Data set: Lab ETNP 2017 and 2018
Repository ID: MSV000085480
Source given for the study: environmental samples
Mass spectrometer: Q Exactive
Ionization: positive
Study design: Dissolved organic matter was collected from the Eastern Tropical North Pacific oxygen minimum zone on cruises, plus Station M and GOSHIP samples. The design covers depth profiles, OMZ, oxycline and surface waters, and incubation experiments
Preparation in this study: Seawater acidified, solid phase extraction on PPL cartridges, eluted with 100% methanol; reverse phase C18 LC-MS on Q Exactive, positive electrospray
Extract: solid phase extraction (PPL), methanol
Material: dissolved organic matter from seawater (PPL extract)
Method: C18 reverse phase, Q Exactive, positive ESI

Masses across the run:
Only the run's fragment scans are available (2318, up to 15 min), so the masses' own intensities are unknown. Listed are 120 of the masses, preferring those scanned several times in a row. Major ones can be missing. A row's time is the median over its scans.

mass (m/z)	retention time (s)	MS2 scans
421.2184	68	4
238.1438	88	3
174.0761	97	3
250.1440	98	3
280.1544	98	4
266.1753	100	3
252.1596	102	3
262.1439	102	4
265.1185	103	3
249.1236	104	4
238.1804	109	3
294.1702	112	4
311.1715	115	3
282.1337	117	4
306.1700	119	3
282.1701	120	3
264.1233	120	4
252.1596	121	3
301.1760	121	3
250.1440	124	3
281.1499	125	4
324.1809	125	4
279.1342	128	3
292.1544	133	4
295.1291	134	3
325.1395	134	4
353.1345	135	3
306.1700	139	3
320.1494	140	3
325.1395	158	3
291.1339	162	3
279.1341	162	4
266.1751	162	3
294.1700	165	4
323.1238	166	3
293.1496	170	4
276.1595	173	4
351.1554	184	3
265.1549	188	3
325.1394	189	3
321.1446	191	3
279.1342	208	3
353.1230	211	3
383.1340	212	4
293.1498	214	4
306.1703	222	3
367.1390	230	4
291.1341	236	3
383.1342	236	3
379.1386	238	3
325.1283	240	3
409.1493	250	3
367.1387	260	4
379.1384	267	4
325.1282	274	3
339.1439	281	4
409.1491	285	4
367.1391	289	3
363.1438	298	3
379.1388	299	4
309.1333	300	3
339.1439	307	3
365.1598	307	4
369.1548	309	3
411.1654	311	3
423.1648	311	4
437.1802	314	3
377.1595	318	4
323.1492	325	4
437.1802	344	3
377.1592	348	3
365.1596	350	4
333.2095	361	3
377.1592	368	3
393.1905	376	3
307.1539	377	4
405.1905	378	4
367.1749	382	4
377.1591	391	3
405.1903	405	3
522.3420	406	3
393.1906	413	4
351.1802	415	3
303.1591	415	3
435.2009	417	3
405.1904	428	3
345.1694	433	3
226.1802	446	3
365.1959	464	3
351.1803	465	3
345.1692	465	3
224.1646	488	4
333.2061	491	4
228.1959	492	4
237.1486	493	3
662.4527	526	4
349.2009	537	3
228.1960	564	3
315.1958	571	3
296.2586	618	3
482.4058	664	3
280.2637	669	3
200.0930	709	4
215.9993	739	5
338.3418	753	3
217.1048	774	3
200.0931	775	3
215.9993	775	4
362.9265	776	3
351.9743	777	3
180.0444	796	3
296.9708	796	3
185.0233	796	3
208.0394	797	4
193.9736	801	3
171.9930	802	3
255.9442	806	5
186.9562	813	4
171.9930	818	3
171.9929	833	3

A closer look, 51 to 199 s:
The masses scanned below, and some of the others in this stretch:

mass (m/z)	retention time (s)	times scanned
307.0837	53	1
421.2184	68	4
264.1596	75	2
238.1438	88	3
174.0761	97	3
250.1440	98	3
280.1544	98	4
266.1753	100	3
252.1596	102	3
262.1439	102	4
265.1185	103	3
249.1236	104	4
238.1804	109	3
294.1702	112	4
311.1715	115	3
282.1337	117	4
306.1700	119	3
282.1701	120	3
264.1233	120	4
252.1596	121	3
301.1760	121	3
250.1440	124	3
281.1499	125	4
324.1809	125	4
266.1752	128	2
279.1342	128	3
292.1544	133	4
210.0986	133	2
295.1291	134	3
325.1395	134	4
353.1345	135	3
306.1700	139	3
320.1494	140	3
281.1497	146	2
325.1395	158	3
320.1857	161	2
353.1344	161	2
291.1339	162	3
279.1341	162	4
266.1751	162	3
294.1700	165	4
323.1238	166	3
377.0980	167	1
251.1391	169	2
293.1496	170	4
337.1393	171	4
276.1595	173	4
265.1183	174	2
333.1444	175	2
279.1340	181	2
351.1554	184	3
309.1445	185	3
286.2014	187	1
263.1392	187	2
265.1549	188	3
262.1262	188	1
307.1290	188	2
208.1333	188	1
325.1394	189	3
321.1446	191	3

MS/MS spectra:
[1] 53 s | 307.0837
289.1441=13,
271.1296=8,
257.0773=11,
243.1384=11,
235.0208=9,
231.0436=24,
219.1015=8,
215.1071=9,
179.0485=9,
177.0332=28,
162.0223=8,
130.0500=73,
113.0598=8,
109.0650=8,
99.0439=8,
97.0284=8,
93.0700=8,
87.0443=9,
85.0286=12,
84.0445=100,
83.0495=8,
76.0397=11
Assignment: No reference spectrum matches. Formula: undetermined. By mass alone: 113.0598 C6H9O2+, 109.0650 C7H9O+, 99.0439 C5H7O2+, 97.0284 C5H5O2+, 93.0700 C7H9+, 87.0443 C4H7O2+, 85.0286 C4H5O2+, 84.0445 C4H6NO+, 83.0495 C5H7O+, 76.0397 C2H6NO2+. Possible markers: 84.0445 (glutamate or glutamine fragment).

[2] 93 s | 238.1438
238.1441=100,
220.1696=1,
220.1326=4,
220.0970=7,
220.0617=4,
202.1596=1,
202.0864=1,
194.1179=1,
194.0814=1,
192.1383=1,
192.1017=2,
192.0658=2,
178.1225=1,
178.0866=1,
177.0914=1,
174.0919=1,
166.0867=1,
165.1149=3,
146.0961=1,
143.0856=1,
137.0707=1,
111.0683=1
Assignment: Composition C13H20NO3+; not identified further. A better scan would help confirm this.
Fragment ions: 238.1441 C13H20NO3+ (precursor) | 220.1326 C13H18NO2+ loss of H2O | 194.1179 C11H16NO2+ loss of C2H4O | 194.0814 C10H12NO3+ loss of C3H8 | 192.1383 C12H18NO+ loss of CH2O2 | 192.1017 C11H14NO2+ loss of C2H6O | 178.1225 C11H16NO+ loss of C2H4O2 | 178.0866 C10H12NO2+ loss of C3H8O | 177.0914 C11H13O2+ loss of C2H7NO | 174.0919 C11H12NO+ | 166.0867 C9H12NO2+ loss of C4H8O | 165.1149 C10H15NO+• | 146.0961 C10H12N+ loss of C3H8O3 | 143.0856 C11H11+

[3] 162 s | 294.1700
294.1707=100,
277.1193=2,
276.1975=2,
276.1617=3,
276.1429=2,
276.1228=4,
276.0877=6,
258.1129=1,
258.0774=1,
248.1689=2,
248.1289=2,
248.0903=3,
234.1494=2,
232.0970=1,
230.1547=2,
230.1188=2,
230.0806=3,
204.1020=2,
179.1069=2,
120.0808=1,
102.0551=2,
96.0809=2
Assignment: Composition C16H24NO4+; not identified further. A better scan would help confirm this.

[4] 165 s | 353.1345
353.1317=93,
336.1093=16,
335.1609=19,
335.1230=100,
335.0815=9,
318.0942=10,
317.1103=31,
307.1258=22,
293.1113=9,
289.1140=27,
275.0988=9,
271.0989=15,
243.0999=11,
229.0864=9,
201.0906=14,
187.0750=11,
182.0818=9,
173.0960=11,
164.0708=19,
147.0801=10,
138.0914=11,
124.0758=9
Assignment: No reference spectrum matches. Formula: undetermined. Neutral losses: H2O to 335.1230. By mass alone: 138.0914 C8H12NO+, 124.0758 C7H10NO+.

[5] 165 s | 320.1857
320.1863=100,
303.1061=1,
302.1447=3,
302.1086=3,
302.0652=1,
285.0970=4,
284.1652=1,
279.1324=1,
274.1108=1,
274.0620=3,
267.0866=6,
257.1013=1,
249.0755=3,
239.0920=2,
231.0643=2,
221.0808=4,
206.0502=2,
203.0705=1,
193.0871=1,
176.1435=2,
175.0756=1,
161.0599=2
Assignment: Best ion formula, uncertain: C18H26NO4+. A better scan would help confirm this.

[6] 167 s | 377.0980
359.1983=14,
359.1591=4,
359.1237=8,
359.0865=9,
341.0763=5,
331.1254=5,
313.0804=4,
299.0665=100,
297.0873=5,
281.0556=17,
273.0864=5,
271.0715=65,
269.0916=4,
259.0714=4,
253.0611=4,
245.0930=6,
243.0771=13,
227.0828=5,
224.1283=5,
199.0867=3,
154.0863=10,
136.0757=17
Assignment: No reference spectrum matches. Formula candidates: C17H17N2O8+ 0.89. If right, neutral C17H16N2O8, [M+H]+. Under C17H17N2O8+: assigned product ions: 359.0865 C17H15N2O7+, 341.0763 C17H13N2O6+, 299.0665 C15H11N2O5+, 297.0873 C16H13N2O4+, 281.0556 C15H9N2O4+, 273.0864 C14H13N2O4+, 271.0715 C14H11N2O4+, 269.0916 C15H13N2O3+, 259.0714 C13H11N2O4+, 245.0930 C13H13N2O3+, 243.0771 C13H11N2O3+, 154.0863 C8H12NO2+, 136.0757 C8H10NO+.

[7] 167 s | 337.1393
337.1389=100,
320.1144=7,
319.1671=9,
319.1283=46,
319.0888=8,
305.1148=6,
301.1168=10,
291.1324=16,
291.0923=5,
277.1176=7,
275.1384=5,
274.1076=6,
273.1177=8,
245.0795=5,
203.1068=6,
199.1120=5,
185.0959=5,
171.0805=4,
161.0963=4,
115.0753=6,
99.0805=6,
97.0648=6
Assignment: Best ion formula, uncertain: C16H21N2O6+.
Fragment ions: 337.1389 C16H21N2O6+ (precursor) | 319.1283 C16H19N2O5+ loss of H2O | 277.1176 C14H17N2O4+ loss of C2H4O2 | 275.1384 C15H19N2O3+ loss of CH2O3 | 274.1076 C15H16NO4+ loss of CH5NO2 | 203.1068 C13H15O2+ | 199.1120 C14H15O+ | 185.0959 C13H13O+ | 171.0805 C12H11O+ | 161.0963 C11H13O+ | 115.0753 C6H11O2+ | 99.0805 C6H11O+ | 97.0648 C6H9O+

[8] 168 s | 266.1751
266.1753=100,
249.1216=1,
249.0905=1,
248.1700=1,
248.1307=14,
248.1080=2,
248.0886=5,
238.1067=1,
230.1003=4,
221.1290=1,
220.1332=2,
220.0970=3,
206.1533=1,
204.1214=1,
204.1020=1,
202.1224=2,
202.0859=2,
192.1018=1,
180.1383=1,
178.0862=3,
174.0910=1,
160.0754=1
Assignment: Best ion formula, uncertain: C15H24NO3+.

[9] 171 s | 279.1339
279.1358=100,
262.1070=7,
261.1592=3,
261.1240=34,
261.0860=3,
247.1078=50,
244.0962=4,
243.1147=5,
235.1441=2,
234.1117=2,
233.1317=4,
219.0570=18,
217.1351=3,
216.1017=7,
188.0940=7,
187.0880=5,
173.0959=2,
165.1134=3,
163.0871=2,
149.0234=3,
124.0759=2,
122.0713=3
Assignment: Best ion formula, uncertain: C14H19N2O4+.
Fragment ions: 279.1358 C14H19N2O4+ (precursor) | 262.1070 C14H16NO4+ loss of NH3 | 261.1240 C14H17N2O3+ loss of H2O | 247.1078 C13H15N2O3+ loss of CH4O | 244.0962 C14H14NO3+ loss of H2O + NH3 | 235.1441 C13H19N2O2+ loss of CO2 | 234.1117 C13H16NO3+ loss of CH3NO | 216.1017 C13H14NO2+ loss of CH5NO2 | 188.0940 C11H12N2O+• | 173.0959 C12H13O+ | 163.0871 C9H11N2O+ | 149.0234 C8H5O3+

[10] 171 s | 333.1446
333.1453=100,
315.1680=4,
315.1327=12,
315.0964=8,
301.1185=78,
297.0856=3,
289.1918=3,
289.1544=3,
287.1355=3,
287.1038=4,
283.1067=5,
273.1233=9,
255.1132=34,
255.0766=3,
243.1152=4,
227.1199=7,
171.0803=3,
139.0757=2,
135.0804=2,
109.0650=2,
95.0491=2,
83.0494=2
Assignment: Likely formula C17H20N2O5 ([M+H]+, ion C17H21N2O5+). A better scan would help confirm this.
Fragment ions: 333.1453 C17H21N2O5+ (precursor) | 301.1185 C16H17N2O4+ loss of CH4O | 287.1038 C15H15N2O4+ loss of C2H6O | 273.1233 C15H17N2O3+ loss of C2H4O2 | 255.1132 C15H15N2O2+ loss of C2H6O3

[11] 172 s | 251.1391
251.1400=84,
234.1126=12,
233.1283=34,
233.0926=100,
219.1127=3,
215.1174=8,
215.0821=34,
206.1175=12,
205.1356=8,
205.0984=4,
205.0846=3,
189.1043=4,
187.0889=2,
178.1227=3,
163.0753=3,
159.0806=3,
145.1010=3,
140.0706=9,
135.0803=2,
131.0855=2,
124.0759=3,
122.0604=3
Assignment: Likely formula C13H18N2O3 ([M+H]+, ion C13H19N2O3+).

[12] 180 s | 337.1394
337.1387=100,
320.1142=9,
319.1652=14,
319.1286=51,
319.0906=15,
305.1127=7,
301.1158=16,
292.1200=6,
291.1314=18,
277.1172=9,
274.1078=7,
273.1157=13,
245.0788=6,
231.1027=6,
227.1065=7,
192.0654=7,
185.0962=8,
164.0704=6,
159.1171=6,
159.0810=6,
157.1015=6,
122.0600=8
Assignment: Best ion formula, uncertain: C16H21N2O6+.
Fragment ions: 337.1387 C16H21N2O6+ (precursor) | 320.1142 C16H18NO6+ loss of NH3 | 319.1286 C16H19N2O5+ loss of H2O | 305.1127 C15H17N2O5+ loss of CH4O | 274.1078 C15H16NO4+ loss of CH5NO2 | 231.1027 C14H15O3+ | 227.1065 C15H15O2+ | 192.0654 C10H10NO3+ | 185.0962 C13H13O+ | 164.0704 C9H10NO2+ | 159.1171 C12H15+ | 159.0810 C11H11O+ | 157.1015 C12H13+ | 122.0600 C7H8NO+

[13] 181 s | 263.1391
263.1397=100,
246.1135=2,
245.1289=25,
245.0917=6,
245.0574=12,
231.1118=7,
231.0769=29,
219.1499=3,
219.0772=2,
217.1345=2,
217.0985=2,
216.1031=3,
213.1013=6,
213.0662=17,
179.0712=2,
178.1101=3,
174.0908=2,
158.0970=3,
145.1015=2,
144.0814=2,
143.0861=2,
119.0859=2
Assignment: Best ion formula, uncertain: C14H19N2O3+.

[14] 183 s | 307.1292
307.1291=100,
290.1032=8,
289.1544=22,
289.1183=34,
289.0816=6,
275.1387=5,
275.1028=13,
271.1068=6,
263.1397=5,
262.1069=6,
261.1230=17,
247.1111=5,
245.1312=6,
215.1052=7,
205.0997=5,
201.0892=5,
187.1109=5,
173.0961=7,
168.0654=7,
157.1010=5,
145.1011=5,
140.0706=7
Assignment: Best ion formula, uncertain: C15H19N2O5+.
Fragment ions: 307.1291 C15H19N2O5+ (precursor) | 290.1032 C15H16NO5+ loss of NH3 | 289.1183 C15H17N2O4+ loss of H2O | 275.1028 C14H15N2O4+ loss of CH4O | 263.1397 C14H19N2O3+ loss of CO2 | 262.1069 C14H16NO4+ loss of CH3NO | 261.1230 C14H17N2O3+ loss of CH2O2 | 187.1109 C13H15O+ | 173.0961 C12H13O+ | 168.0654 C8H10NO3+ | 157.1010 C12H13+ | 145.1011 C11H13+ | 140.0706 C7H10NO2+

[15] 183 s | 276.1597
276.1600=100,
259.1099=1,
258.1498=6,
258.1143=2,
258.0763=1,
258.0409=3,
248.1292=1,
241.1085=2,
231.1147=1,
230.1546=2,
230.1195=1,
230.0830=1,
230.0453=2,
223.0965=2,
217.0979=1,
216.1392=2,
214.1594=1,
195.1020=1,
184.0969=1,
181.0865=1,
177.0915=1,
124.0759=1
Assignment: Best ion formula, uncertain: C16H22NO3+.
Fragment ions: 276.1600 C16H22NO3+ (precursor) | 258.1498 C16H20NO2+ loss of H2O | 248.1292 C14H18NO3+ loss of C2H4 | 230.1546 C15H20NO+ loss of CH2O2 | 216.1392 C14H18NO+ loss of C2H4O2 | 214.1594 C15H20N+ loss of CH2O3 | 195.1020 C11H15O3+ loss of C5H7N | 184.0969 C9H14NO3+ loss of C7H8 | 181.0865 C10H13O3+ loss of C6H9N | 177.0915 C11H13O2+ loss of C5H9NO | 124.0759 C7H10NO+

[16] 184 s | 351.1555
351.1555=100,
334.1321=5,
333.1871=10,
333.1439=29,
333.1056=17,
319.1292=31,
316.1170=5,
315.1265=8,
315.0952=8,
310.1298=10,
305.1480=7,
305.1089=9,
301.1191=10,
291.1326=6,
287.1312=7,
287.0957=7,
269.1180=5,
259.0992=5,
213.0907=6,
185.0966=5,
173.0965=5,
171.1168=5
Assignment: Best ion formula, uncertain: C17H23N2O6+.
Fragment ions: 351.1555 C17H23N2O6+ (precursor) | 333.1439 C17H21N2O5+ loss of H2O | 319.1292 C16H19N2O5+ loss of CH4O | 310.1298 C15H20NO6+ loss of C2H3N | 301.1191 C16H17N2O4+ | 213.0907 C14H13O2+ | 185.0966 C13H13O+ | 173.0965 C12H13O+ | 171.1168 C13H15+

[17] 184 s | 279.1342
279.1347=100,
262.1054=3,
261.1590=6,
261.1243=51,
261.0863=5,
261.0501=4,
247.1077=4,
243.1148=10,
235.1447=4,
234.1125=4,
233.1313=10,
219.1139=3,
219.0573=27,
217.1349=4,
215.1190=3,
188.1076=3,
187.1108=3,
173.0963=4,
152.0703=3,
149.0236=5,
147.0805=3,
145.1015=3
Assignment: Best ion formula, uncertain: C14H19N2O4+. A better scan would help confirm this.

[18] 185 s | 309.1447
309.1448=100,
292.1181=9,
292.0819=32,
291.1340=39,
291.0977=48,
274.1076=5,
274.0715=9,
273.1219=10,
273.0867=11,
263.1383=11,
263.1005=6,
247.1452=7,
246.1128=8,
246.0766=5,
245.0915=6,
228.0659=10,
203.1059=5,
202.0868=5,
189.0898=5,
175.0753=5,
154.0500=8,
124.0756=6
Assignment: Composition C15H21N2O5+; not identified further. A better scan would help confirm this.
Fragment ions: 309.1448 C15H21N2O5+ (precursor) | 292.1181 C15H18NO5+ loss of NH3 | 291.1340 C15H19N2O4+ loss of H2O | 274.1076 C15H16NO4+ loss of H2O + NH3 | 263.1383 C14H19N2O3+ loss of CH2O2 | 247.1452 C14H19N2O2+ loss of CH2O3 | 246.1128 C14H16NO3+ loss of CH5NO2 | 246.0766 C13H12NO4+ | 245.0915 C13H13N2O3+ | 228.0659 C13H10NO3+ | 203.1059 C13H15O2+ | 202.0868 C12H12NO2+ | 175.0753 C11H11O2+ | 154.0500 C7H8NO3+ | 124.0756 C7H10NO+

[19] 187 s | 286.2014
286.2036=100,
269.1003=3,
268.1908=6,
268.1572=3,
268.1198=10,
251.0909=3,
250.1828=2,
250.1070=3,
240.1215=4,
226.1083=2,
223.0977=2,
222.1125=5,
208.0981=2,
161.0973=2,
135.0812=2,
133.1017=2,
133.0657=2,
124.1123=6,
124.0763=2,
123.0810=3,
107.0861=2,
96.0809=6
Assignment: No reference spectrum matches. Formula: undetermined. Neutral losses: H2O to 268.1908. By mass alone: 124.1123 C8H14N+, 124.0763 C7H10NO+, 123.0810 C8H11O+, 107.0861 C8H11+, 96.0809 C6H10N+.

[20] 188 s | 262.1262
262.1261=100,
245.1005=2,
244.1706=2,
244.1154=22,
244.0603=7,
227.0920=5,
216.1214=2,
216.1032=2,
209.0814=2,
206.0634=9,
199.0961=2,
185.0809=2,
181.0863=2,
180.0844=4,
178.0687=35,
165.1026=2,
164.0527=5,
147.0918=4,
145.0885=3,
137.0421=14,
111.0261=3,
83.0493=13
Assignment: Best ion formula, uncertain: C14H17N2O3+. The selected precursor is its M+1 isotope peak.

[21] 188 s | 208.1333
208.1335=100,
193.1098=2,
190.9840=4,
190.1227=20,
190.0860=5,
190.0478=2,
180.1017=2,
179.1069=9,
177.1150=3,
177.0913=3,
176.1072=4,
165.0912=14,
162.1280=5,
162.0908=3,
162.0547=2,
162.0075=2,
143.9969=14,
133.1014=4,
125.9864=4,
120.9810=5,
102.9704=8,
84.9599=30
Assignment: Composition C12H18NO2+; not identified further.

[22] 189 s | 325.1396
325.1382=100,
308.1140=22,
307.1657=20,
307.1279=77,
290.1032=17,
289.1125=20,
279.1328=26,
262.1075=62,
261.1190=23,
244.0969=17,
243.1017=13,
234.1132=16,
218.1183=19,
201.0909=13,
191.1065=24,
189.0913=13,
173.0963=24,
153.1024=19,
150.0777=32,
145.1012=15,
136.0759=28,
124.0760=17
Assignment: Composition C15H21N2O6+; not identified further.
Fragment ions: 325.1382 C15H21N2O6+ (precursor) | 308.1140 C15H18NO6+ loss of NH3 | 290.1032 C15H16NO5+ loss of H2O + NH3 | 262.1075 C14H16NO4+ loss of CH5NO2 | 244.0969 C14H14NO3+ | 234.1132 C13H16NO3+ loss of C2H5NO3 | 218.1183 C13H16NO2+ | 201.0909 C13H13O2+ | 191.1065 C12H15O2+ | 189.0913 C12H13O2+ | 173.0963 C12H13O+ | 153.1024 C8H13N2O+ | 145.1012 C11H13+ | 136.0759 C8H10NO+ | 124.0760 C7H10NO+

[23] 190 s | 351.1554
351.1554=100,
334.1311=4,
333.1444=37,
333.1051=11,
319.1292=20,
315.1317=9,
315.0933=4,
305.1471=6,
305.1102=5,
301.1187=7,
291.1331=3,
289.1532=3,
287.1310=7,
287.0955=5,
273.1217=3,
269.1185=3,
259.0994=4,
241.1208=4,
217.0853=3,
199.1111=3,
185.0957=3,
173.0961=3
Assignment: Best ion formula, uncertain: C17H23N2O6+.
Fragment ions: 351.1554 C17H23N2O6+ (precursor) | 333.1444 C17H21N2O5+ loss of H2O | 319.1292 C16H19N2O5+ loss of CH4O | 301.1187 C16H17N2O4+ | 217.0853 C13H13O3+ | 199.1111 C14H15O+ | 185.0957 C13H13O+ | 173.0961 C12H13O+

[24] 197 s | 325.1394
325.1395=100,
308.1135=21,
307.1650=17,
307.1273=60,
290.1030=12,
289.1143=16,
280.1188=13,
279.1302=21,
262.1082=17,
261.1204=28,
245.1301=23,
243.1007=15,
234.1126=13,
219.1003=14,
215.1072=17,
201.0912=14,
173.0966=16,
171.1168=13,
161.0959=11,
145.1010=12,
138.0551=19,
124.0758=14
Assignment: Composition C15H21N2O6+; not identified further.
Fragment ions: 325.1395 C15H21N2O6+ (precursor) | 308.1135 C15H18NO6+ loss of NH3 | 290.1030 C15H16NO5+ loss of H2O + NH3 | 280.1188 C14H18NO5+ loss of CH3NO | 262.1082 C14H16NO4+ loss of CH5NO2 | 234.1126 C13H16NO3+ loss of C2H5NO3 | 215.1072 C14H15O2+ | 201.0912 C13H13O2+ | 173.0966 C12H13O+ | 171.1168 C13H15+ | 161.0959 C11H13O+ | 145.1010 C11H13+ | 138.0551 C7H8NO2+ | 124.0758 C7H10NO+

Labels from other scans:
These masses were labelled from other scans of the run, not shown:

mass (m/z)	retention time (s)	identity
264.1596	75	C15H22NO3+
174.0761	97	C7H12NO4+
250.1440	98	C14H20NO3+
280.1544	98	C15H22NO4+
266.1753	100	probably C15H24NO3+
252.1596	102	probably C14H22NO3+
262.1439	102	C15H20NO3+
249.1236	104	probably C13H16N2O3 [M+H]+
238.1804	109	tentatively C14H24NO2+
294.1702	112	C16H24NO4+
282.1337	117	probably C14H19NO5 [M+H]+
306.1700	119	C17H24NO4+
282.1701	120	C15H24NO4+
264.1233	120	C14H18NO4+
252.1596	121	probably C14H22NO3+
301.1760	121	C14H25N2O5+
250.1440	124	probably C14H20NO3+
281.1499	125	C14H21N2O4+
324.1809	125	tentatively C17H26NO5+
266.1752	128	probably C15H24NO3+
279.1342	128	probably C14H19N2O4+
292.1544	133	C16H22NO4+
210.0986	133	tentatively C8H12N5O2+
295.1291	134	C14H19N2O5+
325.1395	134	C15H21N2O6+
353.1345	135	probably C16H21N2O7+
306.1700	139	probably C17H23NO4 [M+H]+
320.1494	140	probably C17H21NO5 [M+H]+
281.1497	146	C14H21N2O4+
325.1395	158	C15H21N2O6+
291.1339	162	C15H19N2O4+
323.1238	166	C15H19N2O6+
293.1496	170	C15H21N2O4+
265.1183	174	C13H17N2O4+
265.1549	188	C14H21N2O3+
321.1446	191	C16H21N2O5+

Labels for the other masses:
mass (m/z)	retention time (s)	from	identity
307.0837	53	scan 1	not assigned
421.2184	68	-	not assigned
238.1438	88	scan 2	probably C13H20NO3+
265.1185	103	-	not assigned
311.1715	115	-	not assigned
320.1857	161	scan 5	tentatively C18H26NO4+
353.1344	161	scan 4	not assigned
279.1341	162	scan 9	tentatively C14H19N2O4+
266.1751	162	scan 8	tentatively C15H24NO3+
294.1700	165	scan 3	probably C16H24NO4+
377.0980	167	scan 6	not assigned
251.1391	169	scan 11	probably C13H18N2O3 [M+H]+
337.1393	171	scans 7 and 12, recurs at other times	tentatively C16H21N2O6+ (perhaps background, or a peak's tail)
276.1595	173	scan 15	tentatively C16H22NO3+
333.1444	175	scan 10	probably C17H20N2O5 [M+H]+
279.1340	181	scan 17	tentatively C14H19N2O4+
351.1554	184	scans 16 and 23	tentatively C17H23N2O6+
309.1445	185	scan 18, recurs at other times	probably C15H21N2O5+ (perhaps background, or a peak's tail)
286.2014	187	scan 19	not assigned
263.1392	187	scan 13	tentatively C14H19N2O3+
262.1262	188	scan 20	perhaps an isotope peak of C14H17N2O3+
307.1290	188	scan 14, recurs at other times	tentatively C15H19N2O5+ (perhaps background, or a peak's tail)
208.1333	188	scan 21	probably C12H18NO2+
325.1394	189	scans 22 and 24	C15H21N2O6+